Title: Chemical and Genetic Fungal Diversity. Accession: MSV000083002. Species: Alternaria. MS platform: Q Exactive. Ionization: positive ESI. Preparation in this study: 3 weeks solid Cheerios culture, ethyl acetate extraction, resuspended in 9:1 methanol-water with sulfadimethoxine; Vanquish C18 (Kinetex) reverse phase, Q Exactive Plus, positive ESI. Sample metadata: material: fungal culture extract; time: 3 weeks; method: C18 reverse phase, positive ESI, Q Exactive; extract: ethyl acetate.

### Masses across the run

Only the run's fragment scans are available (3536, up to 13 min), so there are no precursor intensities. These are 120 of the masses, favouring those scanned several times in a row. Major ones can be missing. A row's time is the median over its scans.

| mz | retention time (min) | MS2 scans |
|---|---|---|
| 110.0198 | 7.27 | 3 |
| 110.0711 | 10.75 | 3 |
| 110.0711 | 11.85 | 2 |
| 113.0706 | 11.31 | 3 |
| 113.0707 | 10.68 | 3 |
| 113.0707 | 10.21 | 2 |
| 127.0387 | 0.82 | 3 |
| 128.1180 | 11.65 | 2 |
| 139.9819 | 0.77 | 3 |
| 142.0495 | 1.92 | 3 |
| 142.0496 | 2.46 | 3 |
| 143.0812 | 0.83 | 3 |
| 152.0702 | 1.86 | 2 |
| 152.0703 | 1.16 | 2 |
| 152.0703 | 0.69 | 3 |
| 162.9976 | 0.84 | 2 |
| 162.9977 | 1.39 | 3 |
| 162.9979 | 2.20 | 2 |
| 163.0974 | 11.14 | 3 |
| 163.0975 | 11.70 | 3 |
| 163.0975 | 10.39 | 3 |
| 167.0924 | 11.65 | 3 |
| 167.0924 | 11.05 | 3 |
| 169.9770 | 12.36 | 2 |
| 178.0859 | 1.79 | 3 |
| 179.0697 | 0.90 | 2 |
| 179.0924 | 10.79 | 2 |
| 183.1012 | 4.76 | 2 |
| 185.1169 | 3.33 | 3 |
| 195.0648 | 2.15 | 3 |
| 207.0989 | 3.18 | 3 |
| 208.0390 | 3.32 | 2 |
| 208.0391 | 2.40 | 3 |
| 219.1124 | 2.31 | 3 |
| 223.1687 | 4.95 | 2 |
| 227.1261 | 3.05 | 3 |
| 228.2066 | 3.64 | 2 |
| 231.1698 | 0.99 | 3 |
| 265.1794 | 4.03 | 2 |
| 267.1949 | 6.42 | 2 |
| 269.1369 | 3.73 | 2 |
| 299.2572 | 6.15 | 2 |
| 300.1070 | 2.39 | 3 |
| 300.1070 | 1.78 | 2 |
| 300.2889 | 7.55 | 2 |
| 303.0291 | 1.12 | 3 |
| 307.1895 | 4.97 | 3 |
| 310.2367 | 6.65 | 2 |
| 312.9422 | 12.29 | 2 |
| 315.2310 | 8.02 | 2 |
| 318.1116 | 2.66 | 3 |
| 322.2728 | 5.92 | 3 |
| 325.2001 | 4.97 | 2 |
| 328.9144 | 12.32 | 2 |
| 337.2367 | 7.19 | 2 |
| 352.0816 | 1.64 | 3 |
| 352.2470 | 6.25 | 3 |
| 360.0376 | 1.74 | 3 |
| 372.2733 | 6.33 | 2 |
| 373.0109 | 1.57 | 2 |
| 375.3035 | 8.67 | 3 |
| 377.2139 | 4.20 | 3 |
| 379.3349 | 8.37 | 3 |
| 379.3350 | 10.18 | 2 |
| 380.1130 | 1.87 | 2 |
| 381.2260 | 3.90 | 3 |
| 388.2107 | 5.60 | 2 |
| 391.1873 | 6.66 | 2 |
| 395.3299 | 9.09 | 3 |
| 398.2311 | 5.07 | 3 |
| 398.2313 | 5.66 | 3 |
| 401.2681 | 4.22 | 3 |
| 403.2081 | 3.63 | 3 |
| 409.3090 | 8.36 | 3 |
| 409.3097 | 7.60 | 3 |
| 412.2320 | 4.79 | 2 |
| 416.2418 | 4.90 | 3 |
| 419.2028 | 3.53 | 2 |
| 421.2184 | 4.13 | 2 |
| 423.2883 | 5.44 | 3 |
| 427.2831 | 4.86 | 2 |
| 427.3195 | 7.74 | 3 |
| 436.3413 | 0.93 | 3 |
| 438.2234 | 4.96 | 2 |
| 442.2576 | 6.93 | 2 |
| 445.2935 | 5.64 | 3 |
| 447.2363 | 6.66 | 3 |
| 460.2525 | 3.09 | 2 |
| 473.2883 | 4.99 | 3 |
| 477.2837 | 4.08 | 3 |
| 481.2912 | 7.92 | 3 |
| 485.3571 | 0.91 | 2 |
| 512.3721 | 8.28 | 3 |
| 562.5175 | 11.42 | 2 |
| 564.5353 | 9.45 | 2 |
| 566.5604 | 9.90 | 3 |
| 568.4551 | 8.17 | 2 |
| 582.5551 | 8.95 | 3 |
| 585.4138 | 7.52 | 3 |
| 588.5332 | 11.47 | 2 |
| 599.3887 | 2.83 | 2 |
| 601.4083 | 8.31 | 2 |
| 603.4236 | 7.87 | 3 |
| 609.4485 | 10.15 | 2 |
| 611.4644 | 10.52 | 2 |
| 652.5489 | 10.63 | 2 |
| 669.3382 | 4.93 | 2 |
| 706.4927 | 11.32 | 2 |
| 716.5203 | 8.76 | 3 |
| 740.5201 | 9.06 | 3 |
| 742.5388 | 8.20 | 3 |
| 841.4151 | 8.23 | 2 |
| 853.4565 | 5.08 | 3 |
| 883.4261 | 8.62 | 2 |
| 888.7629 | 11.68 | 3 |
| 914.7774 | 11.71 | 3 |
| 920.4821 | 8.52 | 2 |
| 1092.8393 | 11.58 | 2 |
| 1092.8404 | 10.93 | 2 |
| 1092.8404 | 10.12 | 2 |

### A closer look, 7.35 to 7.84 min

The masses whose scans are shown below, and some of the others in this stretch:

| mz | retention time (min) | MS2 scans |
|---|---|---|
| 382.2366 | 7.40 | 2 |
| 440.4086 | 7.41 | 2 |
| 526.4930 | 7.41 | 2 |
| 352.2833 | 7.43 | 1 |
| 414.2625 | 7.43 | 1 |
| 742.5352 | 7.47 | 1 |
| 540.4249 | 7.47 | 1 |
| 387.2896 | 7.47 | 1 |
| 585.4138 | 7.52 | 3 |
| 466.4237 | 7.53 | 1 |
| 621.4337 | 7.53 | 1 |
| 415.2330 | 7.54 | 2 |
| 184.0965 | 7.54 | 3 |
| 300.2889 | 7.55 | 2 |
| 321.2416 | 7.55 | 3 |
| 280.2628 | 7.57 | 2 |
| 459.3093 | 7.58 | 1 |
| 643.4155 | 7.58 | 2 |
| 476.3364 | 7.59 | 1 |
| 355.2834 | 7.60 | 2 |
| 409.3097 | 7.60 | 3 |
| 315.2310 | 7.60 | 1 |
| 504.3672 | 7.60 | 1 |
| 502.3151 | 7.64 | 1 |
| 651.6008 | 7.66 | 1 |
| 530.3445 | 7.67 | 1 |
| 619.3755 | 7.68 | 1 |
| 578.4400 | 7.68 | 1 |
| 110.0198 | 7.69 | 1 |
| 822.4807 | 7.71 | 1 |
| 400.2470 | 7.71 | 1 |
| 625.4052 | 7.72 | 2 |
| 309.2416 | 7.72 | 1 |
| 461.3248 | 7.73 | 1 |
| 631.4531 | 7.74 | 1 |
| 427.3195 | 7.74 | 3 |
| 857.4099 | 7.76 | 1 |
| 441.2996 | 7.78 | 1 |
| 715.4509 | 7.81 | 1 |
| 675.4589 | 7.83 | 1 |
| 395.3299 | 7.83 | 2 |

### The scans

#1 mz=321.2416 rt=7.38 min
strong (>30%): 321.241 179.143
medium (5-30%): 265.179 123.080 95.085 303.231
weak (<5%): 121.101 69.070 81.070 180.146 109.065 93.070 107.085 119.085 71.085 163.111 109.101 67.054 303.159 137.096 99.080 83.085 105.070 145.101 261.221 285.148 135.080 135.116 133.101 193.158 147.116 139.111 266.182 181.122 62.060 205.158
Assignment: A weak lead: FA 20:4;O, C20H32O3, [M+H]+. Confidence 0.53.
Annotated peaks:
- 321.241 C20H33O3+ (precursor)
- 303.231 C20H31O2+ loss of H2O
- 265.179 C16H25O3+ loss of C4H8
- 179.143 C12H19O+
- 163.111 C11H15O+
- 137.096 C9H13O+
- 123.080 C8H11O+
- 119.085 C9H11+
- 109.101 C8H13+
- 109.065 C7H9O+
- 107.085 C8H11+
- 99.080 C6H11O+
- 95.085 C7H11+
- 93.070 C7H9+
- 83.085 C6H11+
- 81.070 C6H9+
- 71.085 C5H11+
- 69.070 C5H9+
- 67.054 C5H7+

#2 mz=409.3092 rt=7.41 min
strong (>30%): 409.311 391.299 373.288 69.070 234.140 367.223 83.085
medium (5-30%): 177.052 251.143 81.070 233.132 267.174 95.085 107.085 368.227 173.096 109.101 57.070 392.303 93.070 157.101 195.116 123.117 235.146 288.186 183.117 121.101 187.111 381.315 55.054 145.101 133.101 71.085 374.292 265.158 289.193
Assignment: Tentative composition C28H41O2+. Confidence 0.83.
Annotated peaks:
- 409.311 C28H41O2+ (precursor)
- 391.299 C28H39O+ loss of H2O
- 381.315 C27H41O+ loss of CO
- 373.288 C28H37+ loss of 2 H2O
- 267.174 C19H23O+
- 265.158 C19H21O+
- 251.143 C18H19O+
- 234.140 C18H18+•
- 195.116 C15H15+
- 187.111 C13H15O+
- 183.117 C14H15+
- 173.096 C12H13O+
- 157.101 C12H13+
- 145.101 C11H13+
- 123.117 C9H15+
- 109.101 C8H13+
- 107.085 C8H11+
- 95.085 C7H11+
- 93.070 C7H9+
- 83.085 C6H11+
- 81.070 C6H9+
- 71.085 C5H11+
- 69.070 C5H9+
- 57.070 C4H9+
- 55.054 C4H7+

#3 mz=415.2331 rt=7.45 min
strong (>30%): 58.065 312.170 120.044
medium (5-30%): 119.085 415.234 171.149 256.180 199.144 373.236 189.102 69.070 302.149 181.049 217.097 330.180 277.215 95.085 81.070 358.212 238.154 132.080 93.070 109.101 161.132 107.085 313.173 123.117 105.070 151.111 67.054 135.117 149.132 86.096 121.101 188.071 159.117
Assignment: [M+H]+ of C22H30N4O4; a weak lead is Tentoxin, CC(C)CC1NC(=O)C(C)N(C)C(=O)CNC(=O)C(=Cc2ccccc2)N(C)C1=O or something close to it. Confidence 0.66.
Annotated peaks:
- 415.234 C22H31N4O4+ (precursor)
- 373.236 C21H31N3O3+•
- 358.212 C20H28N3O3+ loss of C2H3NO
- 330.180 C18H24N3O3+ loss of C4H7NO
- 312.170 C18H22N3O2+
- 302.149 C16H20N3O3+
- 277.215 C18H29O2+
- 256.180 C16H22N3+
- 238.154 C12H20N3O2+
- 217.097 C12H13N2O2+
- 199.144 C10H19N2O2+
- 189.102 C11H13N2O+
- 188.071 C11H10NO2+
- 181.049 C9H9O4+
- 171.149 C9H19N2O+
- 161.132 C12H17+
- 159.117 C12H15+
- 151.111 C10H15O+
- 149.132 C11H17+
- 135.117 C10H15+
- 132.080 C9H10N+
- 123.117 C9H15+
- 120.044 C7H6NO+
- 119.085 C9H11+
- 109.101 C8H13+
- 107.085 C8H11+
- 105.070 C8H9+
- 95.085 C7H11+
- 93.070 C7H9+
- 86.096 C5H12N+
- 81.070 C6H9+
- 69.070 C5H9+
- 67.054 C5H7+
- 58.065 C3H8N+

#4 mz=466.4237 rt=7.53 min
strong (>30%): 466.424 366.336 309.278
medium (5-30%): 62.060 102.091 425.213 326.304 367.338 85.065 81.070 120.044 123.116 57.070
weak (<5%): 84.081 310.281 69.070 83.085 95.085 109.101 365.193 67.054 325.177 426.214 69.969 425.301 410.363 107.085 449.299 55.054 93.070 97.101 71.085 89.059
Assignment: C29H56NO3+; most likely C29H55NO3 as [M+H]+. No structure assigned. Confidence 0.91.
Possible structures for C29H55NO3 [M+H]+ (probability):
- CCCCCCCCC=CCCCCCCCC(=O)OCCN1C(C)(C)CC(O)CC1(C)C (in silico) (0.18)
- other (0.82)
Annotated peaks:
- 466.424 C29H56NO3+ (precursor)
- 366.336 C23H44NO2+
- 326.304 C20H40NO2+
- 309.278 C20H37O2+
- 123.116 C9H15+
- 120.044 C7H6NO+
- 102.091 C5H12NO+
- 95.085 C7H11+
- 85.065 C5H9O+
- 84.081 C5H10N+
- 83.085 C6H11+
- 81.070 C6H9+
- 69.070 C5H9+
- 62.060 C2H8NO+
- 57.070 C4H9+

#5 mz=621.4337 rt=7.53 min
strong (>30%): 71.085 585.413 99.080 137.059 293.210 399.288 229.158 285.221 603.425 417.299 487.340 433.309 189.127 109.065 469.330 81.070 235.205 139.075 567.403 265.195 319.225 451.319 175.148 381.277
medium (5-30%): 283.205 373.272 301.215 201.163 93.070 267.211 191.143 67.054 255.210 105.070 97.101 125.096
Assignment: Tentative composition C36H61O8+. This ion alone may not settle the call. Confidence 0.58.
Annotated peaks:
- 603.425 C36H59O7+ loss of H2O
- 585.413 C36H57O6+ loss of 2 H2O
- 567.403 C36H55O5+ loss of 3 H2O
- 487.340 C30H47O5+
- 417.299 C26H41O4+
- 399.288 C26H39O3+
- 373.272 C24H37O3+
- 319.225 C20H31O3+
- 301.215 C20H29O2+
- 293.210 C18H29O3+
- 285.221 C20H29O+
- 283.205 C20H27O+
- 267.211 C20H27+
- 265.195 C20H25+
- 255.210 C19H27+
- 235.205 C16H27O+
- 229.158 C16H21O+
- 201.163 C15H21+
- 191.143 C13H19O+
- 189.127 C13H17O+
- 175.148 C13H19+
- 139.075 C8H11O2+
- 137.059 C8H9O2+
- 125.096 C8H13O+
- 109.065 C7H9O+
- 105.070 C8H9+
- 99.080 C6H11O+
- 97.101 C7H13+
- 93.070 C7H9+
- 81.070 C6H9+
- 71.085 C5H11+
- 67.054 C5H7+

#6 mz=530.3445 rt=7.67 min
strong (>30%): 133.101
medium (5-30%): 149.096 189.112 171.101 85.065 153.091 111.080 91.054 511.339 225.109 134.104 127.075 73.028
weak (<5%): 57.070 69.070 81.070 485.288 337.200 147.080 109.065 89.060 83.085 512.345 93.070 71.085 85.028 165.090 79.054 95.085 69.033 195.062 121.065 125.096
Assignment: C31H48NO6+; most likely C31H44O6 as [M+NH4]+. No structure assigned. Confidence 0.88. Likely class: Benzene and substituted derivatives.
Annotated peaks:
- 485.288 C29H41O6+ loss of C2H7N
- 337.200 C19H29O5+
- 189.112 C9H17O4+
- 171.101 C9H15O3+
- 153.091 C9H13O2+
- 149.096 C10H13O+
- 127.075 C7H11O2+
- 111.080 C7H11O+
- 91.054 C7H7+
- 85.065 C5H9O+
- 81.070 C6H9+
- 73.028 C3H5O2+
- 69.070 C5H9+
- 57.070 C4H9+

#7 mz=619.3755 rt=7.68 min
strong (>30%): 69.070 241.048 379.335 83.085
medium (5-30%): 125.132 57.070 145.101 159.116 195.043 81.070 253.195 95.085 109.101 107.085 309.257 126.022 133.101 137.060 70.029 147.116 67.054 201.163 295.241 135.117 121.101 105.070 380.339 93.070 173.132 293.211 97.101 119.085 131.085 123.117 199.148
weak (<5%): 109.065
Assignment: Low-mass fragments fit 173.132 C13H17+, 159.116 C12H15+, 147.116 C11H15+, 145.101 C11H13+, 137.060 C8H9O2+, 135.117 C10H15+, 131.085 C10H11+, 125.132 C9H17+, 123.117 C9H15+, 119.085 C9H11+, 109.101 C8H13+, 107.085 C8H11+, 105.070 C8H9+, 97.101 C7H13+, 95.085 C7H11+, 93.070 C7H9+, 83.085 C6H11+, 81.070 C6H9+, 70.029 C3H4NO+, 69.070 C5H9+, 67.054 C5H7+, 57.070 C4H9+. Tentative formulas, best first: C42H51O4+ 0.18; C34H55N2O6S+ 0.11.

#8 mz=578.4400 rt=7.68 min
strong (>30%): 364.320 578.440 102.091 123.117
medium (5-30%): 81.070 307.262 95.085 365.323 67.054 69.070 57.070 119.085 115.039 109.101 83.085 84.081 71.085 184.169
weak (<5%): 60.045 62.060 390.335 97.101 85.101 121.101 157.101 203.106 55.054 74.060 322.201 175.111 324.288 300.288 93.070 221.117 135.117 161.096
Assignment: Tentative composition C34H60NO6+. Confidence 0.51.
Annotated peaks:
- 578.440 C34H60NO6+ (precursor)
- 364.320 C23H42NO2+
- 307.262 C20H35O2+
- 184.169 C11H22NO+
- 123.117 C9H15+
- 119.085 C9H11+
- 115.039 C5H7O3+
- 109.101 C8H13+
- 102.091 C5H12NO+
- 95.085 C7H11+
- 84.081 C5H10N+
- 83.085 C6H11+
- 81.070 C6H9+
- 71.085 C5H11+
- 69.070 C5H9+
- 67.054 C5H7+
- 60.045 C2H6NO+
- 57.070 C4H9+

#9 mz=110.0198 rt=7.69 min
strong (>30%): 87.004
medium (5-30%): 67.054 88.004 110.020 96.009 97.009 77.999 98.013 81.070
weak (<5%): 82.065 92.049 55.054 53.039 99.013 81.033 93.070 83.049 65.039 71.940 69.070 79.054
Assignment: Likely inorganic or metal-containing ion. This scan alone may not settle the call. Confidence 0.89.

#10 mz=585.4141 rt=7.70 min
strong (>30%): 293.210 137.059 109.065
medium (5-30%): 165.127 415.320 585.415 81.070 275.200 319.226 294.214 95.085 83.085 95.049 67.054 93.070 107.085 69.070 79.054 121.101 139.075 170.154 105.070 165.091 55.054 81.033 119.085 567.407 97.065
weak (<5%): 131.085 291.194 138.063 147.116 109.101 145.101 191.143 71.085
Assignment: Ion formula C36H57O6+; adduct and structure open. Confidence 0.96.
Annotated peaks:
- 585.415 C36H57O6+ (precursor)
- 415.320 C27H43O3+
- 319.226 C20H31O3+
- 293.210 C18H29O3+
- 291.194 C18H27O3+
- 275.200 C18H27O2+
- 191.143 C13H19O+
- 165.127 C11H17O+
- 165.091 C10H13O2+
- 147.116 C11H15+
- 145.101 C11H13+
- 139.075 C8H11O2+
- 137.059 C8H9O2+
- 131.085 C10H11+
- 119.085 C9H11+
- 109.101 C8H13+
- 109.065 C7H9O+
- 107.085 C8H11+
- 105.070 C8H9+
- 97.065 C6H9O+
- 95.085 C7H11+
- 95.049 C6H7O+
- 93.070 C7H9+
- 83.085 C6H11+
- 81.070 C6H9+
- 81.033 C5H5O+
- 79.054 C6H7+
- 71.085 C5H11+
- 69.070 C5H9+
- 67.054 C5H7+
- 55.054 C4H7+

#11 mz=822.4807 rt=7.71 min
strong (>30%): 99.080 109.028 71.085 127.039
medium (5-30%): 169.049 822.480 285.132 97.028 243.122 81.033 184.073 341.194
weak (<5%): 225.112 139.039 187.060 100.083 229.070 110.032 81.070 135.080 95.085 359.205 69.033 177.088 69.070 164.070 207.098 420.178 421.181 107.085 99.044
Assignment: Low-mass fragments fit 169.049 C8H9O4+, 127.039 C6H7O3+, 109.028 C6H5O2+, 99.080 C6H11O+, 97.028 C5H5O2+, 81.033 C5H5O+, 71.085 C5H11+.

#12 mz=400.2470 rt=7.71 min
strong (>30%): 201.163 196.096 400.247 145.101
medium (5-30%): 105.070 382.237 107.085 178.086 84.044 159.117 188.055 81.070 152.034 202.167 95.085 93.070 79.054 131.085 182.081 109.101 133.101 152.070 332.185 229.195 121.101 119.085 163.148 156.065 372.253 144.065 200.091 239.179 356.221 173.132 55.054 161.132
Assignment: C24H33NO4, [M+H]+: Altersetin or an isomer (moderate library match). C(C)(O)C1N=C(O)C(=C(O)C2(C)C(C=CC=CC)C=CC3CC(C)CCC32)C1=O Ambiguous: CC=CC=CC1C=CC2CC(C)CCC2C1(C)C(=O)c1c(O)[nH]c(C(C)O)c1O fits too. Belongs to Organoheterocyclic compounds > Pyrrolines.
Annotated peaks:
- 400.247 C24H34NO4+ (precursor)
- 382.237 C24H32NO3+ loss of H2O
- 332.185 C19H26NO4+ loss of C5H8
- 201.163 C15H21+
- 196.096 C10H14NO3+
- 182.081 C9H12NO3+
- 178.086 C10H12NO2+
- 173.132 C13H17+
- 163.148 C12H19+
- 161.132 C12H17+
- 159.117 C12H15+
- 156.065 C7H10NO3+
- 152.070 C8H10NO2+
- 152.034 C7H6NO3+
- 145.101 C11H13+
- 131.085 C10H11+
- 119.085 C9H11+
- 109.101 C8H13+
- 107.085 C8H11+
- 105.070 C8H9+
- 95.085 C7H11+
- 93.070 C7H9+
- 84.044 C4H6NO+
- 81.070 C6H9+
- 79.054 C6H7+

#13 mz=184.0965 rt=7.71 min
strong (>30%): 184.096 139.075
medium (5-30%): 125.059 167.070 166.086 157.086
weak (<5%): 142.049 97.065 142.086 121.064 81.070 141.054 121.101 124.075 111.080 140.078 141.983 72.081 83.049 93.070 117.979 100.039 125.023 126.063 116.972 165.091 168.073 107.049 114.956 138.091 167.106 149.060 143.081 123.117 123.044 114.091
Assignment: C9H14NO3+; most likely C9H13NO3 as [M+H]+. No structure assigned. Confidence 0.92.
Possible structures for C9H13NO3 [M+H]+ (probability):
- 3-Aipta, CC(=O)C1=C(O)C(C(C)C)NC1=O (0.15)
- other (0.85)
Annotated peaks:
- 184.096 C9H14NO3+ (precursor)
- 167.070 C9H11O3+ loss of NH3
- 166.086 C9H12NO2+ loss of H2O
- 157.086 C8H13O3+ loss of HCN
- 142.086 C7H12NO2+ loss of C2H2O
- 142.049 C6H8NO3+ loss of C3H6
- 141.054 C7H9O3+ loss of C2H5N
- 139.075 C8H11O2+ loss of CH3NO
- 125.059 C7H9O2+ loss of C2H5NO
- 124.075 C7H10NO+ loss of C2H4O2
- 121.064 C8H9O+ loss of CH5NO2
- 111.080 C7H11O+ loss of C2H3NO2
- 97.065 C6H9O+ loss of C3H5NO2
- 93.070 C7H9+ loss of C2H5NO3
- 83.049 C5H7O+
- 81.070 C6H9+
- 72.081 C4H10N+

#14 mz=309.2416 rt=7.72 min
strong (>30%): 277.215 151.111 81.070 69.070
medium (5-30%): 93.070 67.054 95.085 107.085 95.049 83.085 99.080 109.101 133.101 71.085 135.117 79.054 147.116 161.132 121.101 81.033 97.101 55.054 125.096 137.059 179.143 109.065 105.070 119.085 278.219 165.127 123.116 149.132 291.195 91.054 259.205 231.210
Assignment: Probably FA 18:3;O methyl ester, C19H32O3, as [M+H]+. Confidence 0.75.
Annotated peaks:
- 277.215 C18H29O2+ loss of CH4O
- 259.205 C18H27O+
- 231.210 C17H27+ loss of C2H6O3
- 179.143 C12H19O+
- 165.127 C11H17O+
- 161.132 C12H17+
- 151.111 C10H15O+
- 149.132 C11H17+
- 147.116 C11H15+
- 137.059 C8H9O2+
- 135.117 C10H15+
- 125.096 C8H13O+
- 123.116 C9H15+
- 119.085 C9H11+
- 109.101 C8H13+
- 109.065 C7H9O+
- 107.085 C8H11+
- 105.070 C8H9+
- 99.080 C6H11O+
- 97.101 C7H13+
- 95.085 C7H11+
- 95.049 C6H7O+
- 93.070 C7H9+
- 91.054 C7H7+
- 83.085 C6H11+
- 81.070 C6H9+
- 81.033 C5H5O+
- 79.054 C6H7+
- 71.085 C5H11+
- 69.070 C5H9+
- 67.054 C5H7+
- 55.054 C4H7+

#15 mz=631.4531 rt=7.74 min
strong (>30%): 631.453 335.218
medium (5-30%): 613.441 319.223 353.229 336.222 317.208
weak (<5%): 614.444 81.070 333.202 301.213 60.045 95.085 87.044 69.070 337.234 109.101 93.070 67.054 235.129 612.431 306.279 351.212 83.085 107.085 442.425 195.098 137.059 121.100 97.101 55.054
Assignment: C36H64NaO7+; most likely C36H64O7 as [M+Na]+. No structure assigned. Confidence 0.91.
Annotated peaks:
- 631.453 C36H64NaO7+ (precursor)
- 613.441 C36H62NaO6+ loss of H2O
- 353.229 C18H34NaO5+
- 335.218 C18H32NaO4+
- 333.202 C18H30NaO4+
- 319.223 C18H32NaO3+
- 317.208 C18H30NaO3+
- 301.213 C18H30NaO2+
- 95.085 C7H11+
- 87.044 C4H7O2+
- 81.070 C6H9+
- 69.070 C5H9+

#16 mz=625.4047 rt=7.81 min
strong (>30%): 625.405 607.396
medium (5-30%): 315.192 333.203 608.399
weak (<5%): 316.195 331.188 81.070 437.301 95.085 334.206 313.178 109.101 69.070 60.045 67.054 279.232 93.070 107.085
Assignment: Tentative composition C36H58NaO7+. Confidence 0.69.
Annotated peaks:
- 625.405 C36H58NaO7+ (precursor)
- 607.396 C36H56NaO6+ loss of H2O
- 437.301 C27H42NaO3+
- 333.203 C18H30NaO4+
- 331.188 C18H28NaO4+
- 315.192 C18H28NaO3+
- 95.085 C7H11+
- 81.070 C6H9+

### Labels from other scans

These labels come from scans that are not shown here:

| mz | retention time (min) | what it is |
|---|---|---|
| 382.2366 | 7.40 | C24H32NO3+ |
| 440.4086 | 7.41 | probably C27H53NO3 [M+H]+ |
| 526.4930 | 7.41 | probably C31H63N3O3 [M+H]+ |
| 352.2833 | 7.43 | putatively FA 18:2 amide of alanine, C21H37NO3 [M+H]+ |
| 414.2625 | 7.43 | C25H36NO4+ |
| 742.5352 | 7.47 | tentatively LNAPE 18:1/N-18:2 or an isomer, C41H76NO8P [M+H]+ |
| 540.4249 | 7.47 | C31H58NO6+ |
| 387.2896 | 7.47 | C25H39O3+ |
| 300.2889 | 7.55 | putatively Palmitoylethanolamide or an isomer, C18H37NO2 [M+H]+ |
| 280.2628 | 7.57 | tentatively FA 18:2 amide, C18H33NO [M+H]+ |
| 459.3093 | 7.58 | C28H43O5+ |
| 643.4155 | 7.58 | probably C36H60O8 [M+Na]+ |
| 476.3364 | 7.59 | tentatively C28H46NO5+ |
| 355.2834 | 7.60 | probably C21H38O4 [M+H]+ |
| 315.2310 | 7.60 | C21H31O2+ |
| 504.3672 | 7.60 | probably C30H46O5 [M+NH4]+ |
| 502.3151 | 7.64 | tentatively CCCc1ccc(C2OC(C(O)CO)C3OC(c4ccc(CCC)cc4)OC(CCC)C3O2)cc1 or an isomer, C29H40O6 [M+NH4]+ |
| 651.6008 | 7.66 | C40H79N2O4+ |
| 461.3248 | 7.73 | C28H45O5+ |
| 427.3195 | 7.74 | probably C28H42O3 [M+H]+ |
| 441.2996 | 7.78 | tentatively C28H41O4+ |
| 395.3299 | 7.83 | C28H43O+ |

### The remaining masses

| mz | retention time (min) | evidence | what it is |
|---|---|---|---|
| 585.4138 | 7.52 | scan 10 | C36H57O6+ |
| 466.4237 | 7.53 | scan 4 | probably C29H55NO3 [M+H]+ |
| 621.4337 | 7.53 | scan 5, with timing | probably [M+H]+ of the molecule that gives 643.4155 (C36H60O8) |
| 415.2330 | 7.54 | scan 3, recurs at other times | tentatively Tentoxin or an isomer, C22H30N4O4 [M+H]+ (perhaps background, or a peak's tail) |
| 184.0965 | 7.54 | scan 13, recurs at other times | probably C9H13NO3 [M+H]+ (perhaps background, or a peak's tail) |
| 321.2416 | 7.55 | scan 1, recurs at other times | tentatively FA 20:4;O, C20H32O3 [M+H]+ (perhaps background, or a peak's tail) |
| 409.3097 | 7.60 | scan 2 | tentatively C28H41O2+ |
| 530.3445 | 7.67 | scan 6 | probably C31H44O6 [M+NH4]+ |
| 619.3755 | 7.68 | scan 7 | not assigned |
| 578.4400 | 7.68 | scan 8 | tentatively C34H60NO6+ |
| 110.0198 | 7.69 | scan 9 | probably an inorganic or metal-containing ion |
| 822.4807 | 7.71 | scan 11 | not assigned |
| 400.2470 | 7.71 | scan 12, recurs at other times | tentatively Altersetin or an isomer, C24H33NO4 [M+H]+ (perhaps background, or a peak's tail) |
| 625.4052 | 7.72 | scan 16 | tentatively C36H58NaO7+ |
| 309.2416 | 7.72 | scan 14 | likely FA 18:3;O methyl ester, C19H32O3 [M+H]+ |
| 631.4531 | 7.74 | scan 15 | probably C36H64O7 [M+Na]+ |
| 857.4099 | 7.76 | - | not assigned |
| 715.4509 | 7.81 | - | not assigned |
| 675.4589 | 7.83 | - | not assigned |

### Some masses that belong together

- At 7.58 min, 2 masses probably come from one molecule, C36H60O8: 643.4155 [M+Na]+ and 621.4337 [M+H]+.